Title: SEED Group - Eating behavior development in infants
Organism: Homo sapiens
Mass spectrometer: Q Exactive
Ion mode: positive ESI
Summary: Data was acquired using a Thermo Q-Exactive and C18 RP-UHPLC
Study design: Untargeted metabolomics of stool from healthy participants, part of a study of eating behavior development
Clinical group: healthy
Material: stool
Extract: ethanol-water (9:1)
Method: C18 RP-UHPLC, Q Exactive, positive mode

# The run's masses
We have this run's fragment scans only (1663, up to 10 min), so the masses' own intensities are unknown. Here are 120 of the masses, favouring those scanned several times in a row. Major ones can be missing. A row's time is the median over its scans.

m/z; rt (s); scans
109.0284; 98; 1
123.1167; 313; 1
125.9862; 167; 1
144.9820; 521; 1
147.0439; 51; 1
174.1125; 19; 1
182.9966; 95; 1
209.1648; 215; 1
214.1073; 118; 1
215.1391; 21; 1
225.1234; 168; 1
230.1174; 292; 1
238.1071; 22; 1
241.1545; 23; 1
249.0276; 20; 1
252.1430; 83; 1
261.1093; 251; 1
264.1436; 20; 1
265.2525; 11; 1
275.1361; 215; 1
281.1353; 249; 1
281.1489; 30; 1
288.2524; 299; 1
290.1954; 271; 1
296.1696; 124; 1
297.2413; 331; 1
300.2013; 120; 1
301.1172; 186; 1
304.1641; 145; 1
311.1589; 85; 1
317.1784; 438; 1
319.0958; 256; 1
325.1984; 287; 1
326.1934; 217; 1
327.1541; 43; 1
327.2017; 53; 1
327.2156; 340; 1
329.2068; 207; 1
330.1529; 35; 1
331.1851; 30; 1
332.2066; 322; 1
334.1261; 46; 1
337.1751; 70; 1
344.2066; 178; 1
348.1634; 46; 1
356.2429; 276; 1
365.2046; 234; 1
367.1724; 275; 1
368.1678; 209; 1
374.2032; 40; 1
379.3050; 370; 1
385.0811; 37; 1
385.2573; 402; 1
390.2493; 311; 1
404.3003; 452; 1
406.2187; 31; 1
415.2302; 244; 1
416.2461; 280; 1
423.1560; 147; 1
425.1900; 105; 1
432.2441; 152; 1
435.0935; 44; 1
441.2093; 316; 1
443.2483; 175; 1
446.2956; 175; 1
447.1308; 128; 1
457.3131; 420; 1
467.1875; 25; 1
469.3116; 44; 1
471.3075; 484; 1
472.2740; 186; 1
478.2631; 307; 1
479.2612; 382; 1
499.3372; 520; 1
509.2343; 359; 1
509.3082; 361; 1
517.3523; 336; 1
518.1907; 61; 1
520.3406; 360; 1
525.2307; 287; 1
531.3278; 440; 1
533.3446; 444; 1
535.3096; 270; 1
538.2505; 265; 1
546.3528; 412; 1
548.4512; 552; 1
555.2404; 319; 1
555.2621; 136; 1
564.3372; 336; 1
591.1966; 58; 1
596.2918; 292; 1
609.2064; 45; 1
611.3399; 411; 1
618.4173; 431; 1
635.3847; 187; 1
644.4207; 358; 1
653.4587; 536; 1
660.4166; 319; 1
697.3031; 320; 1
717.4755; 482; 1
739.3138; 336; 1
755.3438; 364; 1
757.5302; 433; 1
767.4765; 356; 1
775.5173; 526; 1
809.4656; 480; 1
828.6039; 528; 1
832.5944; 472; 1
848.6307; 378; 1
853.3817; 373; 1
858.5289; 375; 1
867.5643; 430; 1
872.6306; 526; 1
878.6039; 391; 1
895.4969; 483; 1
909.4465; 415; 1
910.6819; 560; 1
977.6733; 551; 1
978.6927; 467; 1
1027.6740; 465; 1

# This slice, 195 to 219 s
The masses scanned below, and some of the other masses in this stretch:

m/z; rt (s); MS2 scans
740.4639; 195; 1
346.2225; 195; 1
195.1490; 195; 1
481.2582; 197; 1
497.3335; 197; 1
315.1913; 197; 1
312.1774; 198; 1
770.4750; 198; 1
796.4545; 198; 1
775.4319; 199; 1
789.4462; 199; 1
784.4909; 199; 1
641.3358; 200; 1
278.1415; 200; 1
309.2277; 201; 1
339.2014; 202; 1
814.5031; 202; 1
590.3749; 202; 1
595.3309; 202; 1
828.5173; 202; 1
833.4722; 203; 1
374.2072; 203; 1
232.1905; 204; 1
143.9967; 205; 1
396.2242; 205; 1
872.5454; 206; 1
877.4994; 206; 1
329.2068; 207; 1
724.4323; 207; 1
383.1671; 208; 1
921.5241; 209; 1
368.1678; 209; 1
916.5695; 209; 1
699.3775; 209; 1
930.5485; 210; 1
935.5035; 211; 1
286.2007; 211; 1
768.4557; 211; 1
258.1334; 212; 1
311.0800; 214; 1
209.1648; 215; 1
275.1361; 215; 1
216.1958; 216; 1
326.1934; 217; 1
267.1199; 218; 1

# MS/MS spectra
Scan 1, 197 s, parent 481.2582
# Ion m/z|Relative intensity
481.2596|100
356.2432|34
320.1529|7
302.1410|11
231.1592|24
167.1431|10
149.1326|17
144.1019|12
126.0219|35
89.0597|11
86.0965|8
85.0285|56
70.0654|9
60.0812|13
Ion C21H41N2O8S+, likely [M+H]+ of C21H40N2O8S; structure open.
Peak formulas, by exact mass: m/z 60.0812 C3H10N+ | m/z 70.0654 C4H8N+ | m/z 85.0285 C4H5O2+ | m/z 86.0965 C5H12N+ | m/z 89.0597 C4H9O2+ | m/z 126.0219 C2H8NO3S+ | m/z 144.1019 C7H14NO2+ | m/z 149.1326 C11H17+ | m/z 167.1431 C11H19O+ | m/z 231.1592 C12H23O4+ | m/z 302.1410 C14H24NO4S+ | m/z 320.1529 C14H26NO5S+ | m/z 356.2432 C19H34NO5+ | m/z 481.2596 C21H41N2O8S+ precursor
Structure candidates for C21H40N2O8S [M+H]+, most likely first: 22% C[N+](C)(C)CC(CC(=O)[O-])OC(=O)CCCCCCCCCCC(=O)NCCS(=O)(=O)O (in silico) | 78% something else

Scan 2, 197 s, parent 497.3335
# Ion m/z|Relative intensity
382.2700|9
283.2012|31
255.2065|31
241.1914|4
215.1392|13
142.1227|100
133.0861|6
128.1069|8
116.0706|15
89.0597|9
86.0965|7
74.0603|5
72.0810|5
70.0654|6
Ion formula probably C25H45N4O6+.
Peak formulas, by exact mass: m/z 70.0654 C4H8N+ | m/z 72.0810 C4H10N+ | m/z 74.0603 C3H8NO+ | m/z 86.0965 C5H12N+ | m/z 116.0706 C5H10NO2+ | m/z 128.1069 C7H14NO+ | m/z 142.1227 C8H16NO+ | m/z 215.1392 C10H19N2O3+ | m/z 241.1914 C13H25N2O2+ | m/z 255.2065 C14H27N2O2+ | m/z 283.2012 C15H27N2O3+ | m/z 382.2700 C20H36N3O4+

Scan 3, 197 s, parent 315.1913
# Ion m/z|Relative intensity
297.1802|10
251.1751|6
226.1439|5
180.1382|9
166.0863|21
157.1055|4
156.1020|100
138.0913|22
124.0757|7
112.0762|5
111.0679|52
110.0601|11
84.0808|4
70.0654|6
Ion formula probably C15H27N2O5+.
Peak formulas, by exact mass: m/z 70.0654 C4H8N+ | m/z 84.0808 C5H10N+ | m/z 110.0601 C6H8NO+ | m/z 112.0762 C6H10NO+ | m/z 124.0757 C7H10NO+ | m/z 138.0913 C8H12NO+ | m/z 156.1020 C8H14NO2+ | m/z 166.0863 C9H12NO2+ | m/z 180.1382 C11H18NO+ | m/z 226.1439 C12H20NO3+ (loss of C3H7NO2) | m/z 251.1751 C14H23N2O2+ (loss of CH2O2 + H2O) | m/z 297.1802 C15H25N2O4+ (loss of H2O)

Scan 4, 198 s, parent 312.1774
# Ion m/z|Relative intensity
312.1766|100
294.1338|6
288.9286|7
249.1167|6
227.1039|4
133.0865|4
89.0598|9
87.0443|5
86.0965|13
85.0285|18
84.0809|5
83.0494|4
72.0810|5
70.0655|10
Fragments with one fitting formula: 89.0598 C4H9O2+, 87.0443 C4H7O2+, 86.0965 C5H12N+, 85.0285 C4H5O2+, 84.0809 C5H10N+, 83.0494 C5H7O+, 72.0810 C4H10N+, 70.0655 C4H8N+. Often a marker: 89.0598 (polyethylene glycol unit), 86.0965 (leucine or isoleucine immonium), 84.0809 (lysine or pipecolate immonium); isomers are possible. Tentative formulas, best first: C14H25F3NO3+ 0.16.

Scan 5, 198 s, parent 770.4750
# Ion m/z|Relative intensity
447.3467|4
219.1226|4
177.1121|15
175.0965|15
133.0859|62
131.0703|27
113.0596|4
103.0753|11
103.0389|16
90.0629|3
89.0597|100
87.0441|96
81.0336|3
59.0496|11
Ion formula probably C33H72NO18+.
Peak formulas, by exact mass: m/z 59.0496 C3H7O+ | m/z 87.0441 C4H7O2+ | m/z 89.0597 C4H9O2+ | m/z 103.0389 C4H7O3+ | m/z 103.0753 C5H11O2+ | m/z 113.0596 C6H9O2+ | m/z 131.0703 C6H11O3+ | m/z 175.0965 C8H15O4+ | m/z 177.1121 C8H17O4+

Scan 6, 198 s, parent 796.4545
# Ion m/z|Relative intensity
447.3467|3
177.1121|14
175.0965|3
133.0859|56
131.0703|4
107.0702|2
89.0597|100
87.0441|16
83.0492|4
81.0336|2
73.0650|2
Fragments with one fitting formula: 89.0597 C4H9O2+, 87.0441 C4H7O2+. Often a marker: 89.0597 (polyethylene glycol unit); isomers are possible.

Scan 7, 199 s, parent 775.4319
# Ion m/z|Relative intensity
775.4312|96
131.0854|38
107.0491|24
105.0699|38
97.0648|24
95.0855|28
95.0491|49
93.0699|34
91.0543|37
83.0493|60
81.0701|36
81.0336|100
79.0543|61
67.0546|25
Fragments with one fitting formula: 131.0854 C10H11+, 107.0491 C7H7O+, 105.0699 C8H9+, 97.0648 C6H9O+, 95.0855 C7H11+, 95.0491 C6H7O+, 93.0699 C7H9+, 91.0543 C7H7+, 83.0493 C5H7O+, 81.0701 C6H9+, 81.0336 C5H5O+, 79.0543 C6H7+, 67.0546 C5H7+. Often a marker: 91.0543 (benzyl or tropylium); isomers are possible.

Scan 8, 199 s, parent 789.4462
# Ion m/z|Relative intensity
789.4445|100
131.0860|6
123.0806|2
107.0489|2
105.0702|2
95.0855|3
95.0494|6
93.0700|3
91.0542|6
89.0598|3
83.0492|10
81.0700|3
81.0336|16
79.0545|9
Ion formula probably C36H69O18+. Another ion of the same compound would help confirm this.
Peak formulas, by exact mass: m/z 79.0545 C6H7+ | m/z 81.0336 C5H5O+ | m/z 81.0700 C6H9+ | m/z 83.0492 C5H7O+ | m/z 89.0598 C4H9O2+ | m/z 91.0542 C7H7+ | m/z 93.0700 C7H9+ | m/z 95.0494 C6H7O+ | m/z 95.0855 C7H11+ | m/z 105.0702 C8H9+ | m/z 107.0489 C7H7O+ | m/z 123.0806 C8H11O+ | m/z 131.0860 C10H11+ | m/z 789.4445 C36H69O18+ precursor

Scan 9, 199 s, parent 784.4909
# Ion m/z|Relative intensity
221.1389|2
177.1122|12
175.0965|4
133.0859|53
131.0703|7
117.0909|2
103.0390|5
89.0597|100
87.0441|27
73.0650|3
[M+NH4]+ of C34H70O18, probably HO-PEG17-OH, OCCOCCOCCOCCOCCOCCOCCOCCOCCOCCOCCOCCOCCOCCOCCOCCOCCO.
Peak formulas, by exact mass: m/z 87.0441 C4H7O2+ | m/z 89.0597 C4H9O2+ (piece *CCOCCO) | m/z 103.0390 C4H7O3+ | m/z 131.0703 C6H11O3+ | m/z 175.0965 C8H15O4+ | m/z 177.1122 C8H17O4+ (piece *CCOCCOCCOCCO)
Structure candidates for C34H70O18 [M+NH4]+, most likely first: 87% HO-PEG17-OH, OCCOCCOCCOCCOCCOCCOCCOCCOCCOCCOCCOCCOCCOCCOCCOCCOCCO | 13% something else

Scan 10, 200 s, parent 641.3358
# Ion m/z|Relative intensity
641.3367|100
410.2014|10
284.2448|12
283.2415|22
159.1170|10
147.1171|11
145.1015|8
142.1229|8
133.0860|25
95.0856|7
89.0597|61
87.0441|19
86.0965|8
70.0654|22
Fragments with one fitting formula: 159.1170 C12H15+, 147.1171 C11H15+, 145.1015 C11H13+, 142.1229 C8H16NO+, 95.0856 C7H11+, 89.0597 C4H9O2+, 87.0441 C4H7O2+, 86.0965 C5H12N+, 70.0654 C4H8N+. Often a marker: 89.0597 (polyethylene glycol unit), 70.0654 (proline immonium); isomers are possible.

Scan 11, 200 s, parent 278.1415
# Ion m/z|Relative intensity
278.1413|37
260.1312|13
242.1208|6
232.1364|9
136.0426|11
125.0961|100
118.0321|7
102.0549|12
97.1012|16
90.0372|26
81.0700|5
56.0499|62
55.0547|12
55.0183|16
Ion C12H24NO4S+, likely [M+H]+ of C12H23NO4S; structure open.
Peak formulas, by exact mass: m/z 55.0183 C3H3O+ | m/z 55.0547 C4H7+ | m/z 56.0499 C3H6N+ | m/z 81.0700 C6H9+ | m/z 90.0372 C3H8NS+ | m/z 97.1012 C7H13+ | m/z 102.0549 C4H8NO2+ | m/z 118.0321 C4H8NOS+ | m/z 125.0961 C8H13O+ | m/z 136.0426 C4H10NO2S+ | m/z 232.1364 C11H22NO2S+ (loss of CH2O2) | m/z 242.1208 C12H20NO2S+ (loss of 2 H2O) | m/z 260.1312 C12H22NO3S+ (loss of H2O) | m/z 278.1413 C12H24NO4S+ precursor
Structure candidates for C12H23NO4S [M+H]+, most likely first: 9% NC(CCSCCCCCCCC(=O)O)C(=O)O (in silico) | 3% CCCCCC(CC(=O)O)SCCC(N)C(=O)O (in silico) | 88% something else

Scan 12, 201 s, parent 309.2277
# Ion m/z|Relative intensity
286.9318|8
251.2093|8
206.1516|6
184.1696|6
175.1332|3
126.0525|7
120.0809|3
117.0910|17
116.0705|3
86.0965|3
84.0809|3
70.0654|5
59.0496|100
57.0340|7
Ion C15H33O6+, likely [M+H]+ of C15H32O6; structure open.
Peak formulas, by exact mass: m/z 57.0340 C3H5O+ | m/z 59.0496 C3H7O+ | m/z 117.0910 C6H13O2+
Structure candidates for C15H32O6 [M+H]+, most likely first: 28% PPG (5), CC(O)COC(C)COC(C)COC(C)COC(C)CO | 8% CC(O)COCC(C)OC(C)COCC(C)OC(C)CO | 4% CC(O)COC(C)COCC(C)OCC(C)OCC(C)O | 3% OCCCOCCCOCCCOCCCOCCCO | 57% something else

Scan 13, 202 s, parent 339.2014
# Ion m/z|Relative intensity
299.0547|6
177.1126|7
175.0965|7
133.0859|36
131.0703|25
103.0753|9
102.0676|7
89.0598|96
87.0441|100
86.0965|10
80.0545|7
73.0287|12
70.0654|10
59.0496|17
Ion C15H31O8+, likely [M+H]+ of C15H30O8; structure open.
Peak formulas, by exact mass: m/z 59.0496 C3H7O+ | m/z 73.0287 C3H5O2+ | m/z 87.0441 C4H7O2+ | m/z 89.0598 C4H9O2+ | m/z 103.0753 C5H11O2+ | m/z 131.0703 C6H11O3+ | m/z 175.0965 C8H15O4+ | m/z 177.1126 C8H17O4+
Structure candidates for C15H30O8 [M+H]+, most likely first: 32% COCCOCCOCCOCCOCCOCCC(=O)OC | 68% something else

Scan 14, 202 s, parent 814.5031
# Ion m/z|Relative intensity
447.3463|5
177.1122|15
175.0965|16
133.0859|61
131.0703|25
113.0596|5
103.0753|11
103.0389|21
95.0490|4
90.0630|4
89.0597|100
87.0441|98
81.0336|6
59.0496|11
Ion C35H76NO19+, likely [M+NH4]+ of C35H72O19; structure open. A better scan would help confirm this.
Peak formulas, by exact mass: m/z 59.0496 C3H7O+ | m/z 81.0336 C5H5O+ | m/z 87.0441 C4H7O2+ | m/z 89.0597 C4H9O2+ | m/z 103.0389 C4H7O3+ | m/z 103.0753 C5H11O2+ | m/z 113.0596 C6H9O2+ | m/z 131.0703 C6H11O3+ | m/z 175.0965 C8H15O4+ | m/z 177.1122 C8H17O4+ | m/z 447.3463 C28H47O4+

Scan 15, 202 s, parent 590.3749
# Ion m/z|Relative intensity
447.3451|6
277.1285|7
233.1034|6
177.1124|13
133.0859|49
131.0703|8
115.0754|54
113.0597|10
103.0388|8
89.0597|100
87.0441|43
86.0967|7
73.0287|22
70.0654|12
Ion formula probably C26H56NO13+.
Peak formulas, by exact mass: m/z 73.0287 C3H5O2+ | m/z 87.0441 C4H7O2+ | m/z 89.0597 C4H9O2+ | m/z 103.0388 C4H7O3+ | m/z 113.0597 C6H9O2+ | m/z 115.0754 C6H11O2+ | m/z 131.0703 C6H11O3+ | m/z 177.1124 C8H17O4+ | m/z 277.1285 C12H21O7+
Structure candidates for C26H52O13 [M+NH4]+, most likely first: 34% C=COCCOCCOCCOCCOCCOCCOCCOCCOCCOCCOCCOCCO | 4% CC(C)(C)OC(=O)COCCOCCOCCOCCOCCOCCOCCOCCOCCOCCO | 62% something else

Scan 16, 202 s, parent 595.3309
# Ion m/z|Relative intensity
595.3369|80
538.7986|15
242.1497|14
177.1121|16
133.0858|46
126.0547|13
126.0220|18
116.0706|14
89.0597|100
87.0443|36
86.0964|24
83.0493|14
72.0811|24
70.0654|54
Fragments with one fitting formula: 116.0706 C5H10NO2+, 89.0597 C4H9O2+, 87.0443 C4H7O2+, 86.0964 C5H12N+, 83.0493 C5H7O+, 72.0811 C4H10N+, 70.0654 C4H8N+. Often a marker: 89.0597 (polyethylene glycol unit), 86.0964 (leucine or isoleucine immonium), 70.0654 (proline immonium); isomers are possible.

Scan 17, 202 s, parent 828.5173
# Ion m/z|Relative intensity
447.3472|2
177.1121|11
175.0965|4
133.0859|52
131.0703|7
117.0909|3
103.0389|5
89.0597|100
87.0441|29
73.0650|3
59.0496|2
[M+NH4]+ of C36H74O19, probably OCCOCCOCCOCCOCCOCCOCCOCCOCCOCCOCCOCCOCCOCCOCCOCCOCCOCCO. Class: Organooxygen compounds.
Peak formulas, by exact mass: m/z 87.0441 C4H7O2+ | m/z 89.0597 C4H9O2+ (piece *CCOCCO) | m/z 103.0389 C4H7O3+ | m/z 131.0703 C6H11O3+ | m/z 177.1121 C8H17O4+ (piece *CCOCCOCCOCCO)
Structure candidates for C36H74O19 [M+NH4]+, most likely first: 70% OCCOCCOCCOCCOCCOCCOCCOCCOCCOCCOCCOCCOCCOCCOCCOCCOCCOCCO | 30% something else

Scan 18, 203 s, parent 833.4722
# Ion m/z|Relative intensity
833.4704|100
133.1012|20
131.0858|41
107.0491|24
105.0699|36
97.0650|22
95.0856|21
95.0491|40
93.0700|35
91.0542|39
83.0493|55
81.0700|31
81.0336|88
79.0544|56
Appears at about the same time as scan 17, and the two masses fit one molecule, C36H74O19, as [M+NH4]+ there and [M+Na]+ here. Tentatively OCCOCCOCCOCCOCCOCCOCCOCCOCCOCCOCCOCCOCCOCCOCCOCCOCCOCCO (C36H74O19, [M+Na]+). Another ion of the same compound would help confirm this.
Peak formulas, by exact mass: m/z 79.0544 C6H7+ | m/z 81.0336 C5H5O+ | m/z 81.0700 C6H9+ | m/z 83.0493 C5H7O+ | m/z 91.0542 C7H7+ | m/z 93.0700 C7H9+ | m/z 95.0491 C6H7O+ | m/z 95.0856 C7H11+ | m/z 97.0650 C6H9O+ | m/z 105.0699 C8H9+ | m/z 107.0491 C7H7O+ | m/z 131.0858 C10H11+ | m/z 833.4704 C36H74NaO19+ precursor

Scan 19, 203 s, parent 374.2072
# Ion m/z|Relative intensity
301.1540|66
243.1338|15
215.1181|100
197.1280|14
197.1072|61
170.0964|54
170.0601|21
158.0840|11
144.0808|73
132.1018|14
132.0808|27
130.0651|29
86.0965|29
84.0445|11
Ion C20H28N3O4+, likely [M+H]+ of C20H27N3O4; structure open.
Peak formulas, by exact mass: m/z 84.0445 C4H6NO+ | m/z 86.0965 C5H12N+ | m/z 130.0651 C9H8N+ | m/z 132.0808 C9H10N+ | m/z 132.1018 C6H14NO2+ | m/z 144.0808 C10H10N+ | m/z 158.0840 C10H10N2+• | m/z 170.0601 C11H8NO+ | m/z 170.0964 C12H12N+ | m/z 197.1072 C13H13N2+ | m/z 197.1280 C10H17N2O2+ | m/z 215.1181 C13H15N2O+ | m/z 243.1338 C11H19N2O4+ | m/z 301.1540 C17H21N2O3+ (loss of C3H7NO)

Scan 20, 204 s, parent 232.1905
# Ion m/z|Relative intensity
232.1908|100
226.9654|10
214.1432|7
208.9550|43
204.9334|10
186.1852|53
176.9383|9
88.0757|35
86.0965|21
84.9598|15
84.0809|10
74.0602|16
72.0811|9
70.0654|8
Ion C12H26NO3+, likely [M+H]+ of C12H25NO3; structure open.
Peak formulas, by exact mass: m/z 70.0654 C4H8N+ | m/z 72.0811 C4H10N+ | m/z 74.0602 C3H8NO+ | m/z 84.0809 C5H10N+ | m/z 86.0965 C5H12N+ | m/z 88.0757 C4H10NO+ | m/z 186.1852 C11H24NO+ (loss of CH2O2) | m/z 232.1908 C12H26NO3+ precursor

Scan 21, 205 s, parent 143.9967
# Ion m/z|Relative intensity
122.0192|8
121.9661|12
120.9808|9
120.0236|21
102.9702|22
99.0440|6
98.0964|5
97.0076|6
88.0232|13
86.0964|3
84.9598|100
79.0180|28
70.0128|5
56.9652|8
Likely inorganic or metal-containing ion. A better scan would help confirm this.

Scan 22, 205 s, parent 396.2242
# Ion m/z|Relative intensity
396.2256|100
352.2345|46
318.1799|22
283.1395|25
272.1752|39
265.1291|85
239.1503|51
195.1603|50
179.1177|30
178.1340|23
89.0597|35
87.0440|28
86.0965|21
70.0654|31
Mass differences fit CO2 to 352.2345. Fragments with one fitting formula: 89.0597 C4H9O2+, 87.0440 C4H7O2+, 86.0965 C5H12N+, 70.0654 C4H8N+. Often a marker: 89.0597 (polyethylene glycol unit), 86.0965 (leucine or isoleucine immonium), 70.0654 (proline immonium); isomers are possible.

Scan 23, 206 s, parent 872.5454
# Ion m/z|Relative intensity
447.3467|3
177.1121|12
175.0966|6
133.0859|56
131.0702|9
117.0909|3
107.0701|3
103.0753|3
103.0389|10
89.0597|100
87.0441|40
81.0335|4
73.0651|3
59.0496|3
[M+NH4]+ of C38H78O20, probably OCCOCCOCCOCCOCCOCCOCCOCCOCCOCCOCCOCCOCCOCCOCCOCCOCCOCCOCCO. Class: Organooxygen compounds.
Peak formulas, by exact mass: m/z 87.0441 C4H7O2+ | m/z 89.0597 C4H9O2+ (piece *CCOCCO) | m/z 103.0389 C4H7O3+ | m/z 131.0702 C6H11O3+ | m/z 175.0966 C8H15O4+ | m/z 177.1121 C8H17O4+ (piece *CCOCCOCCOCCO)
Structure candidates for C38H78O20 [M+NH4]+, most likely first: 72% OCCOCCOCCOCCOCCOCCOCCOCCOCCOCCOCCOCCOCCOCCOCCOCCOCCOCCOCCO | 28% something else

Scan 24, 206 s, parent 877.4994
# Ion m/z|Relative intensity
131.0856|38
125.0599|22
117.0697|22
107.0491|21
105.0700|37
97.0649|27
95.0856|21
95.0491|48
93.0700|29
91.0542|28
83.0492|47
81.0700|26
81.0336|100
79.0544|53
Elutes with scan 23, and the two masses fit one molecule, C38H78O20, as [M+NH4]+ there and [M+Na]+ here. Without that clue: Ion C40H77O20+, likely [2M+H]+ of C20H38O10; structure open. Another ion of the same compound would help confirm this.
Peak formulas, by exact mass: m/z 79.0544 C6H7+ | m/z 81.0336 C5H5O+ | m/z 81.0700 C6H9+ | m/z 83.0492 C5H7O+ | m/z 91.0542 C7H7+ | m/z 93.0700 C7H9+ | m/z 95.0491 C6H7O+ | m/z 95.0856 C7H11+ | m/z 97.0649 C6H9O+ | m/z 105.0700 C8H9+ | m/z 107.0491 C7H7O+ | m/z 117.0697 C9H9+ | m/z 125.0599 C7H9O2+ | m/z 131.0856 C10H11+

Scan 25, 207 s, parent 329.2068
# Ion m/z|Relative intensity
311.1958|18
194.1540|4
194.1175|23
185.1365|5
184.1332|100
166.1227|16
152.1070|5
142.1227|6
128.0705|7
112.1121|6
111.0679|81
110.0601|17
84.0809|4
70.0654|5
Ion C16H29N2O5+, likely [M+H]+ of C16H28N2O5; structure open.
Peak formulas, by exact mass: m/z 70.0654 C4H8N+ | m/z 84.0809 C5H10N+ | m/z 110.0601 C6H8NO+ | m/z 112.1121 C7H14N+ | m/z 128.0705 C6H10NO2+ | m/z 142.1227 C8H16NO+ | m/z 152.1070 C9H14NO+ | m/z 166.1227 C10H16NO+ | m/z 184.1332 C10H18NO2+ | m/z 194.1175 C11H16NO2+ | m/z 194.1540 C12H20NO+ | m/z 311.1958 C16H27N2O4+ (loss of H2O)

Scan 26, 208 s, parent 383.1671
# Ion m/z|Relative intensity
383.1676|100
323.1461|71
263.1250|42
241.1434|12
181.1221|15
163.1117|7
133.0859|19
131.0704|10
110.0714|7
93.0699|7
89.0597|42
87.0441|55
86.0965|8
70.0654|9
Mass differences fit C2H4O2 to 323.1461. Fragments with one fitting formula: 163.1117 C11H15O+, 131.0704 C6H11O3+, 93.0699 C7H9+, 89.0597 C4H9O2+, 87.0441 C4H7O2+, 86.0965 C5H12N+, 70.0654 C4H8N+. Often a marker: 89.0597 (polyethylene glycol unit); isomers are possible.

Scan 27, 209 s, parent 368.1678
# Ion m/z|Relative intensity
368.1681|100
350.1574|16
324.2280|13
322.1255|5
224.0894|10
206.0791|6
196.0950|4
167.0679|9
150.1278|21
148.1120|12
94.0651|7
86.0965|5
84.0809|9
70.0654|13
Ion C16H27NNaO7+, likely [M+Na]+ of C16H27NO7; structure open.
Peak formulas, by exact mass: m/z 70.0654 C4H8N+ | m/z 84.0809 C5H10N+ | m/z 86.0965 C5H12N+ | m/z 94.0651 C6H8N+ | m/z 148.1120 C10H14N+ | m/z 150.1278 C10H16N+ | m/z 167.0679 C7H12NaO3+ | m/z 196.0950 C8H15NNaO3+ | m/z 206.0791 C9H13NNaO3+ | m/z 224.0894 C9H15NNaO4+ | m/z 322.1255 C14H21NNaO6+ (loss of C2H6O) | m/z 350.1574 C16H25NNaO6+ (loss of H2O) | m/z 368.1681 C16H27NNaO7+ precursor

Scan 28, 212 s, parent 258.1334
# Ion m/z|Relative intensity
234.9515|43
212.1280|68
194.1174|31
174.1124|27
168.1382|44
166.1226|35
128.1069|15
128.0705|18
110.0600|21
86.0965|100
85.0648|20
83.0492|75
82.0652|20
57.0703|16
Ion C12H20NO5+, likely [M+H]+ of C12H19NO5; structure open.
Peak formulas, by exact mass: m/z 57.0703 C4H9+ | m/z 82.0652 C5H8N+ | m/z 83.0492 C5H7O+ | m/z 85.0648 C5H9O+ | m/z 86.0965 C5H12N+ | m/z 110.0600 C6H8NO+ | m/z 128.0705 C6H10NO2+ | m/z 128.1069 C7H14NO+ | m/z 166.1226 C10H16NO+ (loss of C2H4O4) | m/z 168.1382 C10H18NO+ (loss of C2H2O4) | m/z 174.1124 C8H16NO3+ (loss of C4H4O2) | m/z 194.1174 C11H16NO2+ (loss of CH2O2 + H2O) | m/z 212.1280 C11H18NO3+ (loss of CH2O2)
Structure candidates for C12H19NO5 [M+H]+, most likely first: 9% CC(C)CC(NC(=O)CC=CCC(=O)O)C(=O)O (in silico) | 6% CC(C(=O)O)=C(C)C(=O)NC(CC(C)C)C(=O)O | 3% CC(=O)CCC(=O)C(=O)NC(CC(C)C)C(=O)O (in silico) | 82% something else

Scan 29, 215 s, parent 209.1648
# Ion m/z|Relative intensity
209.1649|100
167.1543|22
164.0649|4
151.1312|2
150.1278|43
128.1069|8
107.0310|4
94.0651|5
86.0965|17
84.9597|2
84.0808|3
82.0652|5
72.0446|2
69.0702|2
Ion C12H21N2O+, likely [M+H]+ of C12H20N2O; structure open.
Peak formulas, by exact mass: m/z 69.0702 C5H9+ | m/z 72.0446 C3H6NO+ | m/z 82.0652 C5H8N+ | m/z 84.0808 C5H10N+ | m/z 86.0965 C5H12N+ | m/z 94.0651 C6H8N+ | m/z 128.1069 C7H14NO+ (loss of C5H7N) | m/z 150.1278 C10H16N+ (loss of C2H5NO) | m/z 167.1543 C10H19N2+ (loss of C2H2O) | m/z 209.1649 C12H21N2O+ precursor

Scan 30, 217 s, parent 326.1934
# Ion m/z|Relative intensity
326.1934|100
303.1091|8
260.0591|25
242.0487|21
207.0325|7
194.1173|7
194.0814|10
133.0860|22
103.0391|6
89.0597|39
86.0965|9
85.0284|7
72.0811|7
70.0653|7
Fragments with one fitting formula: 103.0391 C4H7O3+, 89.0597 C4H9O2+, 86.0965 C5H12N+, 85.0284 C4H5O2+, 72.0811 C4H10N+, 70.0653 C4H8N+. Often a marker: 89.0597 (polyethylene glycol unit), 86.0965 (leucine or isoleucine immonium), 70.0653 (proline immonium); isomers are possible.

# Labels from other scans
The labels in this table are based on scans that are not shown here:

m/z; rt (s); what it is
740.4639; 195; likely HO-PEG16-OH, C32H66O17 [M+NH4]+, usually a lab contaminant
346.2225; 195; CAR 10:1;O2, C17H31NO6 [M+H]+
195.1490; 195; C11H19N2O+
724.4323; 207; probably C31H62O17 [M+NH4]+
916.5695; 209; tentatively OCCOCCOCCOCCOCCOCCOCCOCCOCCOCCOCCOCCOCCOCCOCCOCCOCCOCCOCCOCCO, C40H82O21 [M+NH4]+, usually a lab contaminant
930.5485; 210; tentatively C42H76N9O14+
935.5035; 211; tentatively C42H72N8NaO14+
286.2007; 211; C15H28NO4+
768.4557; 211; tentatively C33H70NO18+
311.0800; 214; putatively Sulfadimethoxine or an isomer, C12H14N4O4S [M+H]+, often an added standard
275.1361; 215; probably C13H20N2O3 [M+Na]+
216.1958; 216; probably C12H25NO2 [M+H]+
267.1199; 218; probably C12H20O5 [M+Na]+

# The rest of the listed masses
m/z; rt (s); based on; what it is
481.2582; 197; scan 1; probably C21H40N2O8S [M+H]+
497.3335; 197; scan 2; tentatively C25H45N4O6+
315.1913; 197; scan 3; tentatively C15H27N2O5+
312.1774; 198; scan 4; unknown
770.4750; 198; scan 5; tentatively C33H72NO18+, in a PEG-type series, so probably a contaminant
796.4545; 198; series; probably a PEG-type polymer or detergent, in a series with steps of C2H4O
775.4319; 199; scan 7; unknown
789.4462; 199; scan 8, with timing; tentatively C36H69O18+, though it may just be [M+Na]+ of the molecule that gives 784.4909 (likely HO-PEG17-OH), usually a lab contaminant
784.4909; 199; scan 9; likely HO-PEG17-OH, C34H70O18 [M+NH4]+, usually a lab contaminant
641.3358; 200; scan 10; unknown
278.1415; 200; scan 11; probably C12H23NO4S [M+H]+
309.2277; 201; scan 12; probably C15H32O6 [M+H]+
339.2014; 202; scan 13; probably C15H30O8 [M+H]+
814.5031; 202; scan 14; probably C35H72O19 [M+NH4]+, in a PEG-type series, so probably a contaminant
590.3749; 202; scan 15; tentatively C26H56NO13+
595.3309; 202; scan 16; unknown
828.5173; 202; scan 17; likely OCCOCCOCCOCCOCCOCCOCCOCCOCCOCCOCCOCCOCCOCCOCCOCCOCCOCCO, C36H74O19 [M+NH4]+, usually a lab contaminant
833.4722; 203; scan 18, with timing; probably [M+Na]+ of the molecule that gives 828.5173 (C36H74O19), usually a lab contaminant
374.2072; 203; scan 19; probably C20H27N3O4 [M+H]+
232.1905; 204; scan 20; probably C12H25NO3 [M+H]+
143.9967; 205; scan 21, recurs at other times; probably an inorganic or metal-containing ion (perhaps background, or a peak's tail)
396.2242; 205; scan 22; unknown
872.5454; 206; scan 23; likely OCCOCCOCCOCCOCCOCCOCCOCCOCCOCCOCCOCCOCCOCCOCCOCCOCCOCCOCCO, C38H78O20 [M+NH4]+, usually a lab contaminant
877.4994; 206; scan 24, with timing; probably C20H38O10 [2M+H]+, though it may just be [M+Na]+ of the molecule that gives 872.5454 (C38H78O20), usually a lab contaminant
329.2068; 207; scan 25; probably C16H28N2O5 [M+H]+
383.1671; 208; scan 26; unknown
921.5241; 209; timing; probably [M+Na]+ of the molecule that gives 916.5695 (C40H82O21), usually a lab contaminant
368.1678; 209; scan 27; probably C16H27NO7 [M+Na]+
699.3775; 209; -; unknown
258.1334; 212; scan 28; probably C12H19NO5 [M+H]+
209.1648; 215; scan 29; probably C12H20N2O [M+H]+
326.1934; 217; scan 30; unknown

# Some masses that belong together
- At 202 s, 2 masses probably come from one molecule, likely OCCOCCOCCOCCOCCOCCOCCOCCOCCOCCOCCOCCOCCOCCOCCOCCOCCOCCO (C36H74O19), usually a lab contaminant: 828.5173 [M+NH4]+ and 833.4722 [M+Na]+.
- At 209 s, 2 masses probably come from one molecule, tentatively OCCOCCOCCOCCOCCOCCOCCOCCOCCOCCOCCOCCOCCOCCOCCOCCOCCOCCOCCOCCO (C40H82O21), usually a lab contaminant: 916.5695 [M+NH4]+ and 921.5241 [M+Na]+.